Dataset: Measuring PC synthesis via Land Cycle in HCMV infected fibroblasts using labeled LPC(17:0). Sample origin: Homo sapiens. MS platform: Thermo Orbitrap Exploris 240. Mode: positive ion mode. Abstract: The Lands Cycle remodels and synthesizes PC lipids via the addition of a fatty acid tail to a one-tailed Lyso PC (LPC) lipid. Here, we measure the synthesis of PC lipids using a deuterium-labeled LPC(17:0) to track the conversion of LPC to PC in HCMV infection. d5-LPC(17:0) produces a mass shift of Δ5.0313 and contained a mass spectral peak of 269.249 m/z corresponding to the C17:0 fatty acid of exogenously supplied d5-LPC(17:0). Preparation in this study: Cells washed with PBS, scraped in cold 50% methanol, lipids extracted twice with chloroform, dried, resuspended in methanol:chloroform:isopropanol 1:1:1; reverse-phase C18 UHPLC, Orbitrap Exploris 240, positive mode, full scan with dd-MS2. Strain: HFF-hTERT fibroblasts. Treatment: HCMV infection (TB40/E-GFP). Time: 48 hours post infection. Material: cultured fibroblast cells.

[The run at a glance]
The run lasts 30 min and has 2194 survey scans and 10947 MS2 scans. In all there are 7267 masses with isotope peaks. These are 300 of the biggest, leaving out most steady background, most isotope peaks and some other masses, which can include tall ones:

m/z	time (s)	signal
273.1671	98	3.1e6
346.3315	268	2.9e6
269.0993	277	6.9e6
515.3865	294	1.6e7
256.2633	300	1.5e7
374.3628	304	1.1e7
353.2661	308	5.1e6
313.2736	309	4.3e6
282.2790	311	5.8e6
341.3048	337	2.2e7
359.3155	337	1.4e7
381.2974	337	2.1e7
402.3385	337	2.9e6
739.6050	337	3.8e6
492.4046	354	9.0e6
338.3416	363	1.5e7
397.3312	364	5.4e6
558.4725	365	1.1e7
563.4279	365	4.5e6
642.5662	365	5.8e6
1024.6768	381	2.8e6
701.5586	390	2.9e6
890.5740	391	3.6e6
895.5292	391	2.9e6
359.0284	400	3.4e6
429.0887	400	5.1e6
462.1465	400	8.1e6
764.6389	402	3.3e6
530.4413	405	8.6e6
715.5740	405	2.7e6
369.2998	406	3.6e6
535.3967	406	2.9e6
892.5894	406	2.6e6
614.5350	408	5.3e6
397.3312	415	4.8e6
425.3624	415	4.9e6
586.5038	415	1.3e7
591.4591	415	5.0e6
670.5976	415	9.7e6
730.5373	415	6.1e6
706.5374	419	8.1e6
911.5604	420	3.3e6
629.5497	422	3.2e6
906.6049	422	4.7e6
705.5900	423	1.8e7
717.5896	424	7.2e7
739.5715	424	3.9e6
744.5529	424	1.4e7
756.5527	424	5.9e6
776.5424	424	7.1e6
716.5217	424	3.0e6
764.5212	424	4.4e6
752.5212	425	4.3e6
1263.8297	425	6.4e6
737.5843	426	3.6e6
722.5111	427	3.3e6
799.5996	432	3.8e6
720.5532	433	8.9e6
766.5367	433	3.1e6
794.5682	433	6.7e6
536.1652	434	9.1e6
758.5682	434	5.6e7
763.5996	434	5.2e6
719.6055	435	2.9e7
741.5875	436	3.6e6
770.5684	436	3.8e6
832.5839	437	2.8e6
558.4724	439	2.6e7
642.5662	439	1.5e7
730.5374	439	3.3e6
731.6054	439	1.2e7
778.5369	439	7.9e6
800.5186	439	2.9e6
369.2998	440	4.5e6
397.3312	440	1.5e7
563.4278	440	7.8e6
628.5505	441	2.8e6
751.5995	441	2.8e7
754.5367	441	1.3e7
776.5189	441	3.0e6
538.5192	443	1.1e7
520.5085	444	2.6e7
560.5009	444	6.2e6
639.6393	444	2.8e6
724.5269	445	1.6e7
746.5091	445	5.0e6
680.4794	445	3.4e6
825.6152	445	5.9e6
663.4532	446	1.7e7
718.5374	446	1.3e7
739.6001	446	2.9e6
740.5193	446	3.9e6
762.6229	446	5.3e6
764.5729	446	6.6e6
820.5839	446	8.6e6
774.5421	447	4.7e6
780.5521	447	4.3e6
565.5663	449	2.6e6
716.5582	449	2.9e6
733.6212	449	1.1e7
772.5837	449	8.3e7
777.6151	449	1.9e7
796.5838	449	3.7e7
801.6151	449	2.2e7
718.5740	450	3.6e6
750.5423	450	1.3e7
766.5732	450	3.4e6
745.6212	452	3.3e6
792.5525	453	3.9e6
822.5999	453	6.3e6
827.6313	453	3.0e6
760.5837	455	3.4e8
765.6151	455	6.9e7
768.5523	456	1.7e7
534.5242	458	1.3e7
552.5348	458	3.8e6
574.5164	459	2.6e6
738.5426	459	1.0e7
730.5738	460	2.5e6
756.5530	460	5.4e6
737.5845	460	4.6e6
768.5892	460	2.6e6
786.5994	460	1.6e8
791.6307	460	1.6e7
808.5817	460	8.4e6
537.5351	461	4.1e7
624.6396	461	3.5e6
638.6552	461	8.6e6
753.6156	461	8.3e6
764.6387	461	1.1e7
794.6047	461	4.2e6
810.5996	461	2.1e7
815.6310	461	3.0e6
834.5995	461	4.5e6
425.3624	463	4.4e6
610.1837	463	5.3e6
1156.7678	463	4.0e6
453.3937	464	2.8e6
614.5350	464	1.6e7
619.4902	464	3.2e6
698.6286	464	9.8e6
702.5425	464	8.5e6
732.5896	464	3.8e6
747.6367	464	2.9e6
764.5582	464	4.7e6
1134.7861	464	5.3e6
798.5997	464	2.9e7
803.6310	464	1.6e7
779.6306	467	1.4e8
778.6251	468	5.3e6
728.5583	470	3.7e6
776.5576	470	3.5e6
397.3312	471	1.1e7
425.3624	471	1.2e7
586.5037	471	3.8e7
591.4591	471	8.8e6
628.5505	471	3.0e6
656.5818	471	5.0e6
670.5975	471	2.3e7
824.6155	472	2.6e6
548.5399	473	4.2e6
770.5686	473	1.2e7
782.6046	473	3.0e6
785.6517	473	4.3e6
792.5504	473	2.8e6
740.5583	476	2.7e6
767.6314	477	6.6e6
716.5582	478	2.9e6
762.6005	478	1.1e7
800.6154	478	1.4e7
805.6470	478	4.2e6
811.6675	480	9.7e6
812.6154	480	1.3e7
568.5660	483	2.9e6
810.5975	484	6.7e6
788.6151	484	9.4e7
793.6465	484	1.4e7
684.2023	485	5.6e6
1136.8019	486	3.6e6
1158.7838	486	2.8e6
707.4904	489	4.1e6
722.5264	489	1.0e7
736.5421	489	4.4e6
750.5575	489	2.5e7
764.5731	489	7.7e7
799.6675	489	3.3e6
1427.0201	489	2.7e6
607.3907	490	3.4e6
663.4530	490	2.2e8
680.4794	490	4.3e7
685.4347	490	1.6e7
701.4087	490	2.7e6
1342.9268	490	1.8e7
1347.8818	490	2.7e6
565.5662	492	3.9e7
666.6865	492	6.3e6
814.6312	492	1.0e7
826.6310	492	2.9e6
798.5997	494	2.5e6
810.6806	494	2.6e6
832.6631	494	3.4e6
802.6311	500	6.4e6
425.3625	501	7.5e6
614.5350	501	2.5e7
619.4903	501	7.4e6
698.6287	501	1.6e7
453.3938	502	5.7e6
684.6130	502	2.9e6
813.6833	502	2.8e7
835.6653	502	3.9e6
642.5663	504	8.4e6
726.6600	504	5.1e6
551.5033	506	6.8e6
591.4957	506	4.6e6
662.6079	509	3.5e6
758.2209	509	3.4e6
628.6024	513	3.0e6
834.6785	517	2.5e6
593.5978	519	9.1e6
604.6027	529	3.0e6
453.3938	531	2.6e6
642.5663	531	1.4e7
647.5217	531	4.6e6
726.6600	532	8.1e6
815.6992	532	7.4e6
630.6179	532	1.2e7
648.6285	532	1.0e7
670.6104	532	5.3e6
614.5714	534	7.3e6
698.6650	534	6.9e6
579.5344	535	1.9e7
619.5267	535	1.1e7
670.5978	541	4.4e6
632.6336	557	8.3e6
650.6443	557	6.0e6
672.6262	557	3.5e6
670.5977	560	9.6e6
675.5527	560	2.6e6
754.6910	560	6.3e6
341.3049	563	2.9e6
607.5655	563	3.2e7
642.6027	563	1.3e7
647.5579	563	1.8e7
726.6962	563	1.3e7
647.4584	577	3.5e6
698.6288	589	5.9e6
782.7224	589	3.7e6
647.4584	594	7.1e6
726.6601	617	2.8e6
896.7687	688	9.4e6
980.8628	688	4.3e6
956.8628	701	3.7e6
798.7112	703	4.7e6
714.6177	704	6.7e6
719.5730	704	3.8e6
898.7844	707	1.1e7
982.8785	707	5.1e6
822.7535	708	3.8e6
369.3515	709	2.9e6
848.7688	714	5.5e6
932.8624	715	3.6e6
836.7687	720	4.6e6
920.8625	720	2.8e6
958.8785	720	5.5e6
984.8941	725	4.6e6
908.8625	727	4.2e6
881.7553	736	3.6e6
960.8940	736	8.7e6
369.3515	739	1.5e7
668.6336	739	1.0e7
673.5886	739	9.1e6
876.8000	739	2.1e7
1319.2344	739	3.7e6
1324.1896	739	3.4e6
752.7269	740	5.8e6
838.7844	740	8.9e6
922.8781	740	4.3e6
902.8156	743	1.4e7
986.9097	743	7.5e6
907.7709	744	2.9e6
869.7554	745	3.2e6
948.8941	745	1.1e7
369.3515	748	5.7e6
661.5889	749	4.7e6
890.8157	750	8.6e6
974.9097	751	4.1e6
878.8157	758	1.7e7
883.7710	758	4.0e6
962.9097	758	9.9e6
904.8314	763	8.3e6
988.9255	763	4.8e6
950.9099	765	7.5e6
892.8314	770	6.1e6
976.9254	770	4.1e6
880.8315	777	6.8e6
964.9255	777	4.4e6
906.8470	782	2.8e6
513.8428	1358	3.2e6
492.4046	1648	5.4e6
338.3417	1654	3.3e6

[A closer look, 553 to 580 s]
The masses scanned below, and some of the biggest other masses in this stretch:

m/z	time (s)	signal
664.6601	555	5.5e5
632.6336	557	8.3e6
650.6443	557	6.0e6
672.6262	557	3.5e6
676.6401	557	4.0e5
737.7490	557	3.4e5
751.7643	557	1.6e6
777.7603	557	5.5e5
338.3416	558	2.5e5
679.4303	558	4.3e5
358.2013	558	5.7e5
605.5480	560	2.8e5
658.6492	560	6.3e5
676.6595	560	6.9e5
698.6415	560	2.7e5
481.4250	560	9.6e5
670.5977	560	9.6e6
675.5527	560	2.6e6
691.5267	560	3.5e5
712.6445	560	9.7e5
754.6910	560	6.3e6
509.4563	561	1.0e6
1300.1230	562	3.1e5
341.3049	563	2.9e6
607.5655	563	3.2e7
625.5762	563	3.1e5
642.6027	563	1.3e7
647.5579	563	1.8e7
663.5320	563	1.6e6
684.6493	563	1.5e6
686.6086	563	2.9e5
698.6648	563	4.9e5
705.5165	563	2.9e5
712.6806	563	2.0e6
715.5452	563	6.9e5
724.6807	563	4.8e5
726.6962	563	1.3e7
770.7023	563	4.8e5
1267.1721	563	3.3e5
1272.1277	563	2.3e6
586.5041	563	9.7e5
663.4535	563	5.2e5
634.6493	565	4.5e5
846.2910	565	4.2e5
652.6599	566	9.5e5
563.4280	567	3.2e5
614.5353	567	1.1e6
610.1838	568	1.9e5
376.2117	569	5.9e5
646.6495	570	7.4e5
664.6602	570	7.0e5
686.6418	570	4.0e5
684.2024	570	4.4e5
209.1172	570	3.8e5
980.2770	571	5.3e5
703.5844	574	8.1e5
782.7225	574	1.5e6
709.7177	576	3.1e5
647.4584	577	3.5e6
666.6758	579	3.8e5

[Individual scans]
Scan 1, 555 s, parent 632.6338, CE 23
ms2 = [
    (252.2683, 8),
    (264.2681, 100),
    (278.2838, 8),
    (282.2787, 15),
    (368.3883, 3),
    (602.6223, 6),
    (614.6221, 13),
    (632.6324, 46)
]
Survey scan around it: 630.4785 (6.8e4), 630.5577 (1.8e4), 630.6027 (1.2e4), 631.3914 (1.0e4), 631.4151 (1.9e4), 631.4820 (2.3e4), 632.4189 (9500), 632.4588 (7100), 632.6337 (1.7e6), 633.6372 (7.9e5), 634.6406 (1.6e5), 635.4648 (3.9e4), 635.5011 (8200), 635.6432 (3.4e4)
The ion is C42H82NO2+. Likely class: Sphingolipids.
Assigned peaks:
- 632.6324 precursor
- 614.6221 C42H80NO+ loss of H2O
- 602.6223 C41H80NO+ loss of CH2O
- 282.2787 C18H36NO+
- 278.2838 C19H36N+
- 264.2681 C18H34N+
- 252.2683 C17H34N+

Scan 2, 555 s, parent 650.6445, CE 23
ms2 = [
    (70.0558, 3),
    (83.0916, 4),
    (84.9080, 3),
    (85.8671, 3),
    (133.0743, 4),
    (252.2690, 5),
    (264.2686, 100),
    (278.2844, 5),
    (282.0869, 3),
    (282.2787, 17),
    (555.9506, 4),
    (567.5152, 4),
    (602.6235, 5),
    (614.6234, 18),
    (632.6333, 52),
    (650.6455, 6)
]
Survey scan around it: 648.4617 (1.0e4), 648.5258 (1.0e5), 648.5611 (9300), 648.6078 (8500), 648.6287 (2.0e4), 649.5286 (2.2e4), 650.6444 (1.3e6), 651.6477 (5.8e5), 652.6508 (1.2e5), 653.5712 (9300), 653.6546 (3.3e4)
Lipid: Cer 18:1;O2/24:0 (C42H83NO3, [M+H]+).
Assigned peaks:
- 650.6455 precursor
- 632.6333 C42H82NO2+ loss of H2O
- 614.6234 C42H80NO+ loss of 2 H2O
- 602.6235 C41H80NO+ loss of CH4O2
- 282.2787 C18H36NO+
- 278.2844 C19H36N+
- 264.2686 C18H34N+
- 252.2690 C17H34N+

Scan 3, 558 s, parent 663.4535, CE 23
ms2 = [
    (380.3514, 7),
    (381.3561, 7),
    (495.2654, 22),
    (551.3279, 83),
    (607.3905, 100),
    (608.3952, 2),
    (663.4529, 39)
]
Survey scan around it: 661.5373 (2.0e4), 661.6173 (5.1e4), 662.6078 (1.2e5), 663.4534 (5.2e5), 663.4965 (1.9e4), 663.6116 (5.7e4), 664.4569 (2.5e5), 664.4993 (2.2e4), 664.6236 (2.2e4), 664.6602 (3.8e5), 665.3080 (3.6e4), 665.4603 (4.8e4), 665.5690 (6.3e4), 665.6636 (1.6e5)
Likely Tris(2,4-di-tert-butylphenyl)phosphate, CC(C)(C)c1ccc(OP(=O)(Oc2ccc(C(C)(C)C)cc2C(C)(C)C)Oc2ccc(C(C)(C)C)cc2C(C)(C)C)c(C(C)(C)C)c1 (C42H63O4P, [M+H]+). Likely class: Organic phosphoric acids and derivatives.
Assigned peaks:
- 663.4529 precursor
- 607.3905 C38H56O4P+ loss of C4H8
- 551.3279 C34H48O4P+
- 495.2654 C30H40O4P+
Structure candidates for C42H63O4P [M+H]+, most likely first:
- Tris(2,4-di-tert-butylphenyl)phosphate, CC(C)(C)c1ccc(OP(=O)(Oc2ccc(C(C)(C)C)cc2C(C)(C)C)Oc2ccc(C(C)(C)C)cc2C(C)(C)C)c(C(C)(C)C)c1: 0.78
- other: 0.22

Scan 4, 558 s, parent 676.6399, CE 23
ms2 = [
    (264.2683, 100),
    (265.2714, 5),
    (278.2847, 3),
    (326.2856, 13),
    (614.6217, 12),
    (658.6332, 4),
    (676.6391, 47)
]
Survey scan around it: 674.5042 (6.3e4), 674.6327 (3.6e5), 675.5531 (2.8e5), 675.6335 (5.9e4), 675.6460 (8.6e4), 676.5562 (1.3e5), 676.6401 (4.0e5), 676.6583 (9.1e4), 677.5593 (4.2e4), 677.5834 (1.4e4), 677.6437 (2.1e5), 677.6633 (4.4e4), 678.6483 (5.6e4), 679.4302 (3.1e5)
Formula candidates: C47H82NO+ 0.74. The first would be C47H81NO as [M+H]+.

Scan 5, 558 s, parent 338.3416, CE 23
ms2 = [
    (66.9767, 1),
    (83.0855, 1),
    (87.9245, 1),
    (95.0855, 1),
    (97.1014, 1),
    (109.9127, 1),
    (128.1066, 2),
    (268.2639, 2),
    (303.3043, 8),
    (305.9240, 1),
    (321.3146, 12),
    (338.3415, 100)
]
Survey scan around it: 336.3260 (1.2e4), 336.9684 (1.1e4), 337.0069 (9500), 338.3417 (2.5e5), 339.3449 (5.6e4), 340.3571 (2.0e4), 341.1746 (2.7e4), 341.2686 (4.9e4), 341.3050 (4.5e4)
The ion is C22H44NO+. Possibly formed in the source.
Assigned peaks:
- 338.3415 precursor
- 321.3146 C22H41O+ loss of NH3
- 303.3043 C22H39+ loss of H2O + NH3
- 268.2639 C17H34NO+ loss of C5H10
- 128.1066 C7H14NO+
- 97.1014 C7H13+
- 95.0855 C7H11+
- 83.0855 C6H11+

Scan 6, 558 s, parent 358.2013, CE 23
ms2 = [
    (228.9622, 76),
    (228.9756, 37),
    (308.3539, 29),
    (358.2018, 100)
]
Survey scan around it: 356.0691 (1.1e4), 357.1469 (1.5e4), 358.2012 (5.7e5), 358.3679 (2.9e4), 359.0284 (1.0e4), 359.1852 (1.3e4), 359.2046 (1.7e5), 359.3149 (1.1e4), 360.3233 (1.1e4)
Best ion formula, uncertain: C21H28NO4+.

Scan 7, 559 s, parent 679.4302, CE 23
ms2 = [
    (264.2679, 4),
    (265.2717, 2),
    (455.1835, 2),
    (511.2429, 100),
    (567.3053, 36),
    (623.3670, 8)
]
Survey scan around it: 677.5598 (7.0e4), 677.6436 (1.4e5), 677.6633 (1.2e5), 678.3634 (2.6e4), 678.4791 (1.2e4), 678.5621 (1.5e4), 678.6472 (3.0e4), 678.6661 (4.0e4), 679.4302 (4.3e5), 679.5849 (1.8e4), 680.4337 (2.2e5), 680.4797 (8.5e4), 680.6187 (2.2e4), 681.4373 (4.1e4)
Formula candidates: C40H59N2O7+ 0.12.

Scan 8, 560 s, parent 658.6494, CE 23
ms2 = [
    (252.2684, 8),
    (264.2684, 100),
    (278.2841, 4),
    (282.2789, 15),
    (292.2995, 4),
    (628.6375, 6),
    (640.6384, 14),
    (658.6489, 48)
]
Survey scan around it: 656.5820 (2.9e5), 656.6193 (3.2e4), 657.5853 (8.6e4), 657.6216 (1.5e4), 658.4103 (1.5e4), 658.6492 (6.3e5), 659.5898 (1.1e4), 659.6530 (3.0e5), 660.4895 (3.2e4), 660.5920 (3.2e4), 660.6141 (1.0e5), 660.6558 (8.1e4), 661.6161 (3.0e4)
Level 3: Cer 18:1;O2/26:1 | C44H85NO3 | [M+H-H2O]+. Double-bond positions are not determined.
Assigned peaks:
- 658.6489 precursor
- 640.6384 C44H82NO+ loss of H2O
- 628.6375 C43H82NO+ loss of CH2O
- 282.2789 C18H36NO+
- 278.2841 C19H36N+
- 264.2684 C18H34N+
- 252.2684 C17H34N+

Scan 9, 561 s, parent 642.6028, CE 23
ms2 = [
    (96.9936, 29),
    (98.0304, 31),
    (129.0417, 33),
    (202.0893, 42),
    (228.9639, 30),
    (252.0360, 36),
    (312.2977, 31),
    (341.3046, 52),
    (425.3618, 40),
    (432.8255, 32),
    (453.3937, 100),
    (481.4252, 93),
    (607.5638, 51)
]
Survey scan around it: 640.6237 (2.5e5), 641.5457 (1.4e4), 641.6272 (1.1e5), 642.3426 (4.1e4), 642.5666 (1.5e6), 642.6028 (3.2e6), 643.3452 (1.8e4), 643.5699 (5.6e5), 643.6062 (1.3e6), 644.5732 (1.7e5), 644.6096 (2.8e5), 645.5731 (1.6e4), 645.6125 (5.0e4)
The ion is C39H80NO5+. Much of the strong signal is not assigned to this ion.

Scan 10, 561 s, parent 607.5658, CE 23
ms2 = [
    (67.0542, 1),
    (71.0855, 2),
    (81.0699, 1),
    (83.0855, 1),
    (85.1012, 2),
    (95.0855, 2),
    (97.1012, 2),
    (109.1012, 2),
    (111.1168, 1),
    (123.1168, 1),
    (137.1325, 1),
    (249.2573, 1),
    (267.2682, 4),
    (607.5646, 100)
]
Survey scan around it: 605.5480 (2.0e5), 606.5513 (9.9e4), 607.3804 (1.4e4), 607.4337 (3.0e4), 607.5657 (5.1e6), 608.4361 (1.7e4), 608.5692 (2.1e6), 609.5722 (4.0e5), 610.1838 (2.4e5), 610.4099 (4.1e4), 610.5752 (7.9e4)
The ion is C39H75O4+. Likely class: Glycerolipids.
Assigned peaks:
- 607.5646 precursor
- 267.2682 C18H35O+
- 249.2573 C18H33+
- 137.1325 C10H17+
- 123.1168 C9H15+
- 111.1168 C8H15+
- 109.1012 C8H13+
- 97.1012 C7H13+
- 95.0855 C7H11+
- 85.1012 C6H13+
- 83.0855 C6H11+
- 81.0699 C6H9+
- 71.0855 C5H11+
- 67.0542 C5H7+

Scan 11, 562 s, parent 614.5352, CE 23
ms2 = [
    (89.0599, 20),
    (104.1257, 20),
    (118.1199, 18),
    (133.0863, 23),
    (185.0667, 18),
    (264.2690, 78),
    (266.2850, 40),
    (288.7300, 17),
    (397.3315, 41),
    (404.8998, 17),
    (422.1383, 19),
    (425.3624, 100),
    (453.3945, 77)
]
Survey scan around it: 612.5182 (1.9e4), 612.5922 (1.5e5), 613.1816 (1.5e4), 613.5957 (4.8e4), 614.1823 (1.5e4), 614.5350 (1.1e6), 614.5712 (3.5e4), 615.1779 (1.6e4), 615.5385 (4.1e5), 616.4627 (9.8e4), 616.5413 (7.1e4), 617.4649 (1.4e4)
The ion is C36H72NO6+. Likely class: Glycerolipids.
Assigned peaks:
- 453.3945 C28H53O4+
- 425.3624 C26H49O4+
- 397.3315 C24H45O4+
- 266.2850 C18H36N+
- 264.2690 C18H34N+

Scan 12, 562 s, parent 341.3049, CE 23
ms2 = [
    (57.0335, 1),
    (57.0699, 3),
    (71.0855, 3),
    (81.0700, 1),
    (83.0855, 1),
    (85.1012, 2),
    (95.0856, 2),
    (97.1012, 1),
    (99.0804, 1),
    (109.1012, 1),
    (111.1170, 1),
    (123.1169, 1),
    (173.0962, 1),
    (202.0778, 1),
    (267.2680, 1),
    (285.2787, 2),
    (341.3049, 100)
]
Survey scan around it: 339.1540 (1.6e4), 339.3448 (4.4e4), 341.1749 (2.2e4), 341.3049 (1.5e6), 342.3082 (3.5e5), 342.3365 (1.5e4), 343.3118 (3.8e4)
The ion is C21H41O3+. Likely class: Glycerolipids. Possibly formed in the source.
Assigned peaks:
- 341.3049 precursor
- 285.2787 C18H37O2+ loss of C3H4O
- 267.2680 C18H35O+ loss of C3H6O2
- 123.1169 C9H15+
- 111.1170 C8H15+
- 109.1012 C8H13+
- 99.0804 C6H11O+
- 97.1012 C7H13+
- 95.0856 C7H11+
- 85.1012 C6H13+
- 83.0855 C6H11+
- 81.0700 C6H9+
- 71.0855 C5H11+
- 57.0699 C4H9+
- 57.0335 C3H5O+

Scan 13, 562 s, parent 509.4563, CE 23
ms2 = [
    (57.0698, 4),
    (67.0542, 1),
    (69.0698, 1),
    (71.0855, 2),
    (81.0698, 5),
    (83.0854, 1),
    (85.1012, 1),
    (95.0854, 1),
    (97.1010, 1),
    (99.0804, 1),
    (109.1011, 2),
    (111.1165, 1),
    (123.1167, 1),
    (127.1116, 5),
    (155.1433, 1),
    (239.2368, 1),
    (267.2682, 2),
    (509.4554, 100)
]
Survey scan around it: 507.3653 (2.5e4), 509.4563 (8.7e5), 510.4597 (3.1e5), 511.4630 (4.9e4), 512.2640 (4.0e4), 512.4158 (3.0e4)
The ion is C32H61O4+. Likely class: Glycerolipids.
Assigned peaks:
- 509.4554 precursor
- 267.2682 C18H35O+
- 239.2368 C16H31O+
- 155.1433 C10H19O+
- 127.1116 C8H15O+
- 123.1167 C9H15+
- 111.1165 C8H15+
- 109.1011 C8H13+
- 99.0804 C6H11O+
- 97.1010 C7H13+
- 95.0854 C7H11+
- 85.1012 C6H13+
- 83.0854 C6H11+
- 81.0698 C6H9+
- 71.0855 C5H11+
- 69.0698 C5H9+
- 67.0542 C5H7+
- 57.0698 C4H9+

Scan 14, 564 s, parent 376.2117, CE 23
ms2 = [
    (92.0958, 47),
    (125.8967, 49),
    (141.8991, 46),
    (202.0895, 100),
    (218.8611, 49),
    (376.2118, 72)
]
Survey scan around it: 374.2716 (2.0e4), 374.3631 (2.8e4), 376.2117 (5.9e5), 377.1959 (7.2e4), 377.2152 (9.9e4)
Best ion formula, uncertain: C21H30NO5+. This scan alone may not settle the call. Much of the strong signal is not assigned to this ion.

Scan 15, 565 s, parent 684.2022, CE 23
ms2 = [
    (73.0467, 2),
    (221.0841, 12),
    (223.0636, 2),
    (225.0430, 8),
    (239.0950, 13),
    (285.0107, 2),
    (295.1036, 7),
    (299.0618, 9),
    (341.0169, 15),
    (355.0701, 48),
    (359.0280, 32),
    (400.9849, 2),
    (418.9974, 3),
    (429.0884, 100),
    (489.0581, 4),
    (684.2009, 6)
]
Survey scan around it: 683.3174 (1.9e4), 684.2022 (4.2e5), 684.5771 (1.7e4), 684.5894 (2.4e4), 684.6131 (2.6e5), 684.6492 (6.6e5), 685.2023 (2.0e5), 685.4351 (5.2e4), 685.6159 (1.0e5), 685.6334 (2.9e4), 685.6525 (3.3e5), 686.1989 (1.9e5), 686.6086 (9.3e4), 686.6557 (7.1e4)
Likely siloxane background ion. The spectrum may be mixed.

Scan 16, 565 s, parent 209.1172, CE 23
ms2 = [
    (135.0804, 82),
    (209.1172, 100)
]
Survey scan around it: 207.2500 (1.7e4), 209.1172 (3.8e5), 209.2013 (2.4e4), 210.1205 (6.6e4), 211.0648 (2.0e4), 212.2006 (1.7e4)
C12H17O3+; most likely C12H16O3 as [M+H]+. No structure assigned.
Assigned peaks:
- 209.1172 precursor
- 135.0804 C9H11O+ loss of C3H6O2

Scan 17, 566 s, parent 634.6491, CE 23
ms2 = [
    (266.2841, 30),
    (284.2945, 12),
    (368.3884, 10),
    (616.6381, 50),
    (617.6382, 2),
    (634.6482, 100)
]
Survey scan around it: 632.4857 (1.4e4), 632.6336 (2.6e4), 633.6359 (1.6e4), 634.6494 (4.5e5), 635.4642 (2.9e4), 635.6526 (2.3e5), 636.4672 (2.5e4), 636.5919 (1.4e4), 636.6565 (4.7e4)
The ion is C42H84NO2+.
Assigned peaks:
- 634.6482 precursor
- 616.6381 C42H82NO+ loss of H2O
- 368.3884 C24H50NO+
- 284.2945 C18H38NO+
- 266.2841 C18H36N+

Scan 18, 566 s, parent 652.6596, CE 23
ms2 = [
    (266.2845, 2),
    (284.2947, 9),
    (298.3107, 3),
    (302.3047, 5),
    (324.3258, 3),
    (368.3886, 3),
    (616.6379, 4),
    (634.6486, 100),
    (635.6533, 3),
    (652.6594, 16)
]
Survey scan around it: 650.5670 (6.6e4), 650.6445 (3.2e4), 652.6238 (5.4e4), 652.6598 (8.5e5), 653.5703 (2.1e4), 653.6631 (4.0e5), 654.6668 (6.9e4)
Cer 42:0;O2, C42H85NO3, [M+H]+ (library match). (ceramide).
Assigned peaks:
- 652.6594 precursor
- 634.6486 C42H84NO2+ loss of H2O
- 616.6379 C42H82NO+ loss of 2 H2O
- 368.3886 C24H50NO+
- 302.3047 C18H40NO2+
- 284.2947 C18H38NO+
- 266.2845 C18H36N+

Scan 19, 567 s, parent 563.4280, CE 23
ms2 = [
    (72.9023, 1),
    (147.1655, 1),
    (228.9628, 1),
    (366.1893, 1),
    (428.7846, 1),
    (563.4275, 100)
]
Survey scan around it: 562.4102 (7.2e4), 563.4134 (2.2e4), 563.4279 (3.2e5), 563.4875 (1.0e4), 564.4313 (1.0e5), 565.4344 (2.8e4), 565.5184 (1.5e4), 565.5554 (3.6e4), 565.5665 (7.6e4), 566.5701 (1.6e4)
Best ion formula, uncertain: C32H60NaO6+. This scan alone may not settle the call.

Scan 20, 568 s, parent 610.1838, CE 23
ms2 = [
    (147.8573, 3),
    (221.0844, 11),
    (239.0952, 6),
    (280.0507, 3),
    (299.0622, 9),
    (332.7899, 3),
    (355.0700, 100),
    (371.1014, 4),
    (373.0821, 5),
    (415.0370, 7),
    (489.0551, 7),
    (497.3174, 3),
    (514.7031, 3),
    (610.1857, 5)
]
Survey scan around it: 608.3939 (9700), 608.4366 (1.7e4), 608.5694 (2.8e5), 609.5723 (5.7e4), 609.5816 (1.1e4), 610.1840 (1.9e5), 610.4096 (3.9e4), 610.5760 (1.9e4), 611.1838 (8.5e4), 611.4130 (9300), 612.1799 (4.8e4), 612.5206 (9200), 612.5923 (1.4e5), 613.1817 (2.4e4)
Likely siloxane background ion.

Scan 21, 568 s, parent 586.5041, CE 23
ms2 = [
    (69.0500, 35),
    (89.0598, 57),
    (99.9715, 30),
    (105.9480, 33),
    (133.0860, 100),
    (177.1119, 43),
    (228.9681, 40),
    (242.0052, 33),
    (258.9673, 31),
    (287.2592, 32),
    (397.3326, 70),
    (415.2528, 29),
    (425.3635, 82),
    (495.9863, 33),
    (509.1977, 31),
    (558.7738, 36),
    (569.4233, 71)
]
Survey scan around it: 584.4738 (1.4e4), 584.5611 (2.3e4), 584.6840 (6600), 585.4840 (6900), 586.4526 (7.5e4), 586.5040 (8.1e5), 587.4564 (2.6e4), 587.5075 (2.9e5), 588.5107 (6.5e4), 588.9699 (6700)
The ion is C34H68NO6+. This scan alone may not settle the call. Much of the strong signal is not assigned to this ion.

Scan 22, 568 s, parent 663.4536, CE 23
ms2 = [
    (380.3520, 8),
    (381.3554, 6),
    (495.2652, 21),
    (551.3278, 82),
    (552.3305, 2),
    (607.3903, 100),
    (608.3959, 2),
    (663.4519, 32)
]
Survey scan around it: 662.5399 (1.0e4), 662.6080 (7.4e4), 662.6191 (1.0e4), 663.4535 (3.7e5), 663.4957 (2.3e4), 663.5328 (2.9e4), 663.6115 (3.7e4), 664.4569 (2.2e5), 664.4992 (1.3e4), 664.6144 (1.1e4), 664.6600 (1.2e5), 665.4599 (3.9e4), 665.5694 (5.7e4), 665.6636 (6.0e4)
Likely Tris(2,4-di-tert-butylphenyl)phosphate, CC(C)(C)c1ccc(OP(=O)(Oc2ccc(C(C)(C)C)cc2C(C)(C)C)Oc2ccc(C(C)(C)C)cc2C(C)(C)C)c(C(C)(C)C)c1 (C42H63O4P, [M+H]+). Likely class: Organic phosphoric acids and derivatives.
Assigned peaks:
- 663.4519 precursor
- 607.3903 C38H56O4P+ loss of C4H8
- 551.3278 C34H48O4P+
- 495.2652 C30H40O4P+
Structure candidates for C42H63O4P [M+H]+, most likely first:
- Tris(2,4-di-tert-butylphenyl)phosphate, CC(C)(C)c1ccc(OP(=O)(Oc2ccc(C(C)(C)C)cc2C(C)(C)C)Oc2ccc(C(C)(C)C)cc2C(C)(C)C)c(C(C)(C)C)c1: 0.78
- other: 0.22

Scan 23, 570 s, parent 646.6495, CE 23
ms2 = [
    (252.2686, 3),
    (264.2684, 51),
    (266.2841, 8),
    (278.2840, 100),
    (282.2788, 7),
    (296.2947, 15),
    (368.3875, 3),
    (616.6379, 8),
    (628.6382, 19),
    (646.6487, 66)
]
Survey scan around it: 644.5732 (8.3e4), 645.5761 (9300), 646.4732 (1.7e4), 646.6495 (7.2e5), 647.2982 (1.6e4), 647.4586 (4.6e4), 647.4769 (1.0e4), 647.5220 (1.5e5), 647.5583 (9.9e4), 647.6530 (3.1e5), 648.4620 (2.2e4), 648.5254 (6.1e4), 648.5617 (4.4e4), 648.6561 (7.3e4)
Fragments are those of a ceramide. Mass fits Cer 43:1;O2, C43H85NO3, as [M+H-H2O]+.
Assigned peaks:
- 646.6487 precursor
- 628.6382 C43H82NO+ loss of H2O
- 616.6379 C42H82NO+ loss of CH2O
- 296.2947 C19H38NO+
- 282.2788 C18H36NO+
- 278.2840 C19H36N+
- 266.2841 C18H36N+
- 264.2684 C18H34N+

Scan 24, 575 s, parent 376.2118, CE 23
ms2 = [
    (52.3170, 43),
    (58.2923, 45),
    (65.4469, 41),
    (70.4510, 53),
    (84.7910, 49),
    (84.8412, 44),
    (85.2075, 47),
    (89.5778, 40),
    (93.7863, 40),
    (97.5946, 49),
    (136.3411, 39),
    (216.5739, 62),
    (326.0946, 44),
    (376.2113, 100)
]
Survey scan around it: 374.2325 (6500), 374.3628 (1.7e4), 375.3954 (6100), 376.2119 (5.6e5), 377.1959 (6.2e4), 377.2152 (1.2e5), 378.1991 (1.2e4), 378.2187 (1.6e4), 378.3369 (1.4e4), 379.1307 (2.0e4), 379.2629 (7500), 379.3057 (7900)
Best ion formula, uncertain: C21H30NO5+. This scan alone may not settle the call. Much of the strong signal is not assigned to this ion.

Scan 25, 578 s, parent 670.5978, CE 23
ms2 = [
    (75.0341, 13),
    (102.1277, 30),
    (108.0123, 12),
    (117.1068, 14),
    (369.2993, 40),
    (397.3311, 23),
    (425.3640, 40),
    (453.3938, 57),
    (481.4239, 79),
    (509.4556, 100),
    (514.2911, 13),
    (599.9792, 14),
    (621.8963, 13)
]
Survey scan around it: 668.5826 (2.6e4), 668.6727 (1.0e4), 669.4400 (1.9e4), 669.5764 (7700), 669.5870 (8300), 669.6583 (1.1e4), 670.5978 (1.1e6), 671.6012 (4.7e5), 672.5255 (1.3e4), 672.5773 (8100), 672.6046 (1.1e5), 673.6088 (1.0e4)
The ion is C40H80NO6+. Likely class: Glycerolipids.
Assigned peaks:
- 509.4556 C32H61O4+
- 481.4239 C30H57O4+
- 453.3938 C28H53O4+
- 397.3311 C24H45O4+
- 369.2993 C22H41O4+

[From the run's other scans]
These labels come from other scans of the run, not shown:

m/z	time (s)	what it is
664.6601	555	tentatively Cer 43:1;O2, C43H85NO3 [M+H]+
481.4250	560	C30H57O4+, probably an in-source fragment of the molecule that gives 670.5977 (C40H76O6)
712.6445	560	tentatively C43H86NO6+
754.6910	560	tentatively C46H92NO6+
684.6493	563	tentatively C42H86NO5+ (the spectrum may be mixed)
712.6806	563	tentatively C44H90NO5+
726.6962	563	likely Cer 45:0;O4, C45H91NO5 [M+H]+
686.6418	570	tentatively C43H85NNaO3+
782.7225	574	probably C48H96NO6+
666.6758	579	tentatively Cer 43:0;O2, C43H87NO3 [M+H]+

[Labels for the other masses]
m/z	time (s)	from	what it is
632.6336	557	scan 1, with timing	probably [M+H-H2O]+ of the molecule that gives 650.6443 (Cer 18:1;O2/24:0)
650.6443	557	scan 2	Cer 18:1;O2/24:0, C42H83NO3 [M+H]+
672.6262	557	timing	probably [M+Na]+ of the molecule that gives 650.6443 (Cer 18:1;O2/24:0)
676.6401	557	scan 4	unlabelled
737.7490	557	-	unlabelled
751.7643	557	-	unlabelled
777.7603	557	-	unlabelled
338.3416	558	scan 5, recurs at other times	C22H44NO+ (perhaps background, or a peak's tail)
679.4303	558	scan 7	unlabelled
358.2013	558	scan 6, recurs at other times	tentatively C21H28NO4+ (perhaps background, or a peak's tail)
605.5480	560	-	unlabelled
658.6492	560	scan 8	Cer 18:1;O2/26:1, C44H85NO3 [M+H-H2O]+
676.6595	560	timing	probably [M+H]+ of the molecule that gives 658.6492 (Cer 18:1;O2/26:1)
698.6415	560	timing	probably [M+Na]+ of the molecule that gives 658.6492 (Cer 18:1;O2/26:1)
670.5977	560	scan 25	C40H80NO6+, which with 675.5527, 691.5267, 481.4250 and 509.4563 fits [M+NH4]+ of C40H76O6
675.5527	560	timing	probably [M+Na]+ of the molecule that gives 670.5977 (C40H76O6)
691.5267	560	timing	probably [M+K]+ of the molecule that gives 670.5977 (C40H76O6)
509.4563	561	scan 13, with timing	C32H61O4+, probably an in-source fragment of the molecule that gives 670.5977 (C40H76O6)
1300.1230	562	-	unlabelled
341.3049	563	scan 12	C21H41O3+
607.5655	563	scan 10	C39H75O4+
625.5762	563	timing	probably [M+H]+ of the molecule that gives 642.6027 (C39H76O5)
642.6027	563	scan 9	probably C39H80NO5+ (the spectrum may be mixed), which with 625.5762, 647.5579, 663.5320, 1272.1277 and 1267.1721 fits [M+NH4]+ of C39H76O5
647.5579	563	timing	probably [M+Na]+ of the molecule that gives 642.6027 (C39H76O5)
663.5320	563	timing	probably [M+K]+ of the molecule that gives 642.6027 (C39H76O5)
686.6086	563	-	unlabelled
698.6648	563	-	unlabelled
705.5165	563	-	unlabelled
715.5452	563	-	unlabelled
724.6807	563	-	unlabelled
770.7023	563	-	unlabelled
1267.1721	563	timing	probably [2M+NH4]+ of the molecule that gives 642.6027 (C39H76O5)
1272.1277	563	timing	probably [2M+Na]+ of the molecule that gives 642.6027 (C39H76O5)
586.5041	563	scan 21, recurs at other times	probably C34H68NO6+ (the spectrum may be mixed) (perhaps background, or a peak's tail)
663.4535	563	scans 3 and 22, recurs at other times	likely Tris(2,4-di-tert-butylphenyl)phosphate, C42H63O4P [M+H]+, usually a lab contaminant (perhaps background, or a peak's tail)
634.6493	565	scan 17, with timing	probably [M+H-H2O]+ of the molecule that gives 652.6599 (putatively Cer 42:0;O2)
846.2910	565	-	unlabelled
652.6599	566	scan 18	putatively Cer 42:0;O2, C42H85NO3 [M+H]+
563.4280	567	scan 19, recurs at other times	tentatively C32H60NaO6+ (perhaps background, or a peak's tail)
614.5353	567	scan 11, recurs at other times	C36H72NO6+ (perhaps background, or a peak's tail)
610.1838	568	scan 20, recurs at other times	probably a siloxane background ion (perhaps background, or a peak's tail)
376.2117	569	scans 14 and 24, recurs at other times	tentatively C21H30NO5+ (the spectrum may be mixed) (perhaps background, or a peak's tail)
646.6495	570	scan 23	Cer 43:1;O2, C43H85NO3 [M+H-H2O]+
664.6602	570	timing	probably [M+H]+ of the molecule that gives 646.6495 (Cer 43:1;O2)
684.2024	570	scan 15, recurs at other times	probably a siloxane background ion (perhaps background, or a peak's tail)
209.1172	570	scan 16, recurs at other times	probably C12H16O3 [M+H]+ (perhaps background, or a peak's tail)
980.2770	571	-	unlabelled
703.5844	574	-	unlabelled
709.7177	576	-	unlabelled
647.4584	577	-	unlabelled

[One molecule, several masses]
- At 557 s, 3 masses probably come from one molecule, Cer 18:1;O2/24:0 (C42H83NO3): 650.6443 [M+H]+, 672.6262 [M+Na]+ and 632.6336 [M+H-H2O]+.
- At 560 s, 3 masses probably come from one molecule, Cer 18:1;O2/26:1 (C44H85NO3): 658.6492 [M+H-H2O]+, 676.6595 [M+H]+ and 698.6415 [M+Na]+.
- At 560 s, 5 masses probably come from one molecule, C40H76O6: 670.5977 [M+NH4]+, 675.5527 [M+Na]+, 691.5267 [M+K]+, 481.4250 fragment and 509.4563 fragment.
- At 563 s, 6 masses probably come from one molecule, C39H76O5: 642.6027 [M+NH4]+, 625.5762 [M+H]+, 647.5579 [M+Na]+, 663.5320 [M+K]+, 1272.1277 [2M+Na]+ and 1267.1721 [2M+NH4]+.
- At 566 s, 2 masses probably come from one molecule, putatively Cer 42:0;O2 (C42H85NO3): 652.6599 [M+H]+ and 634.6493 [M+H-H2O]+.
- At 570 s, 2 masses probably come from one molecule, Cer 43:1;O2 (C43H85NO3): 646.6495 [M+H-H2O]+ and 664.6602 [M+H]+.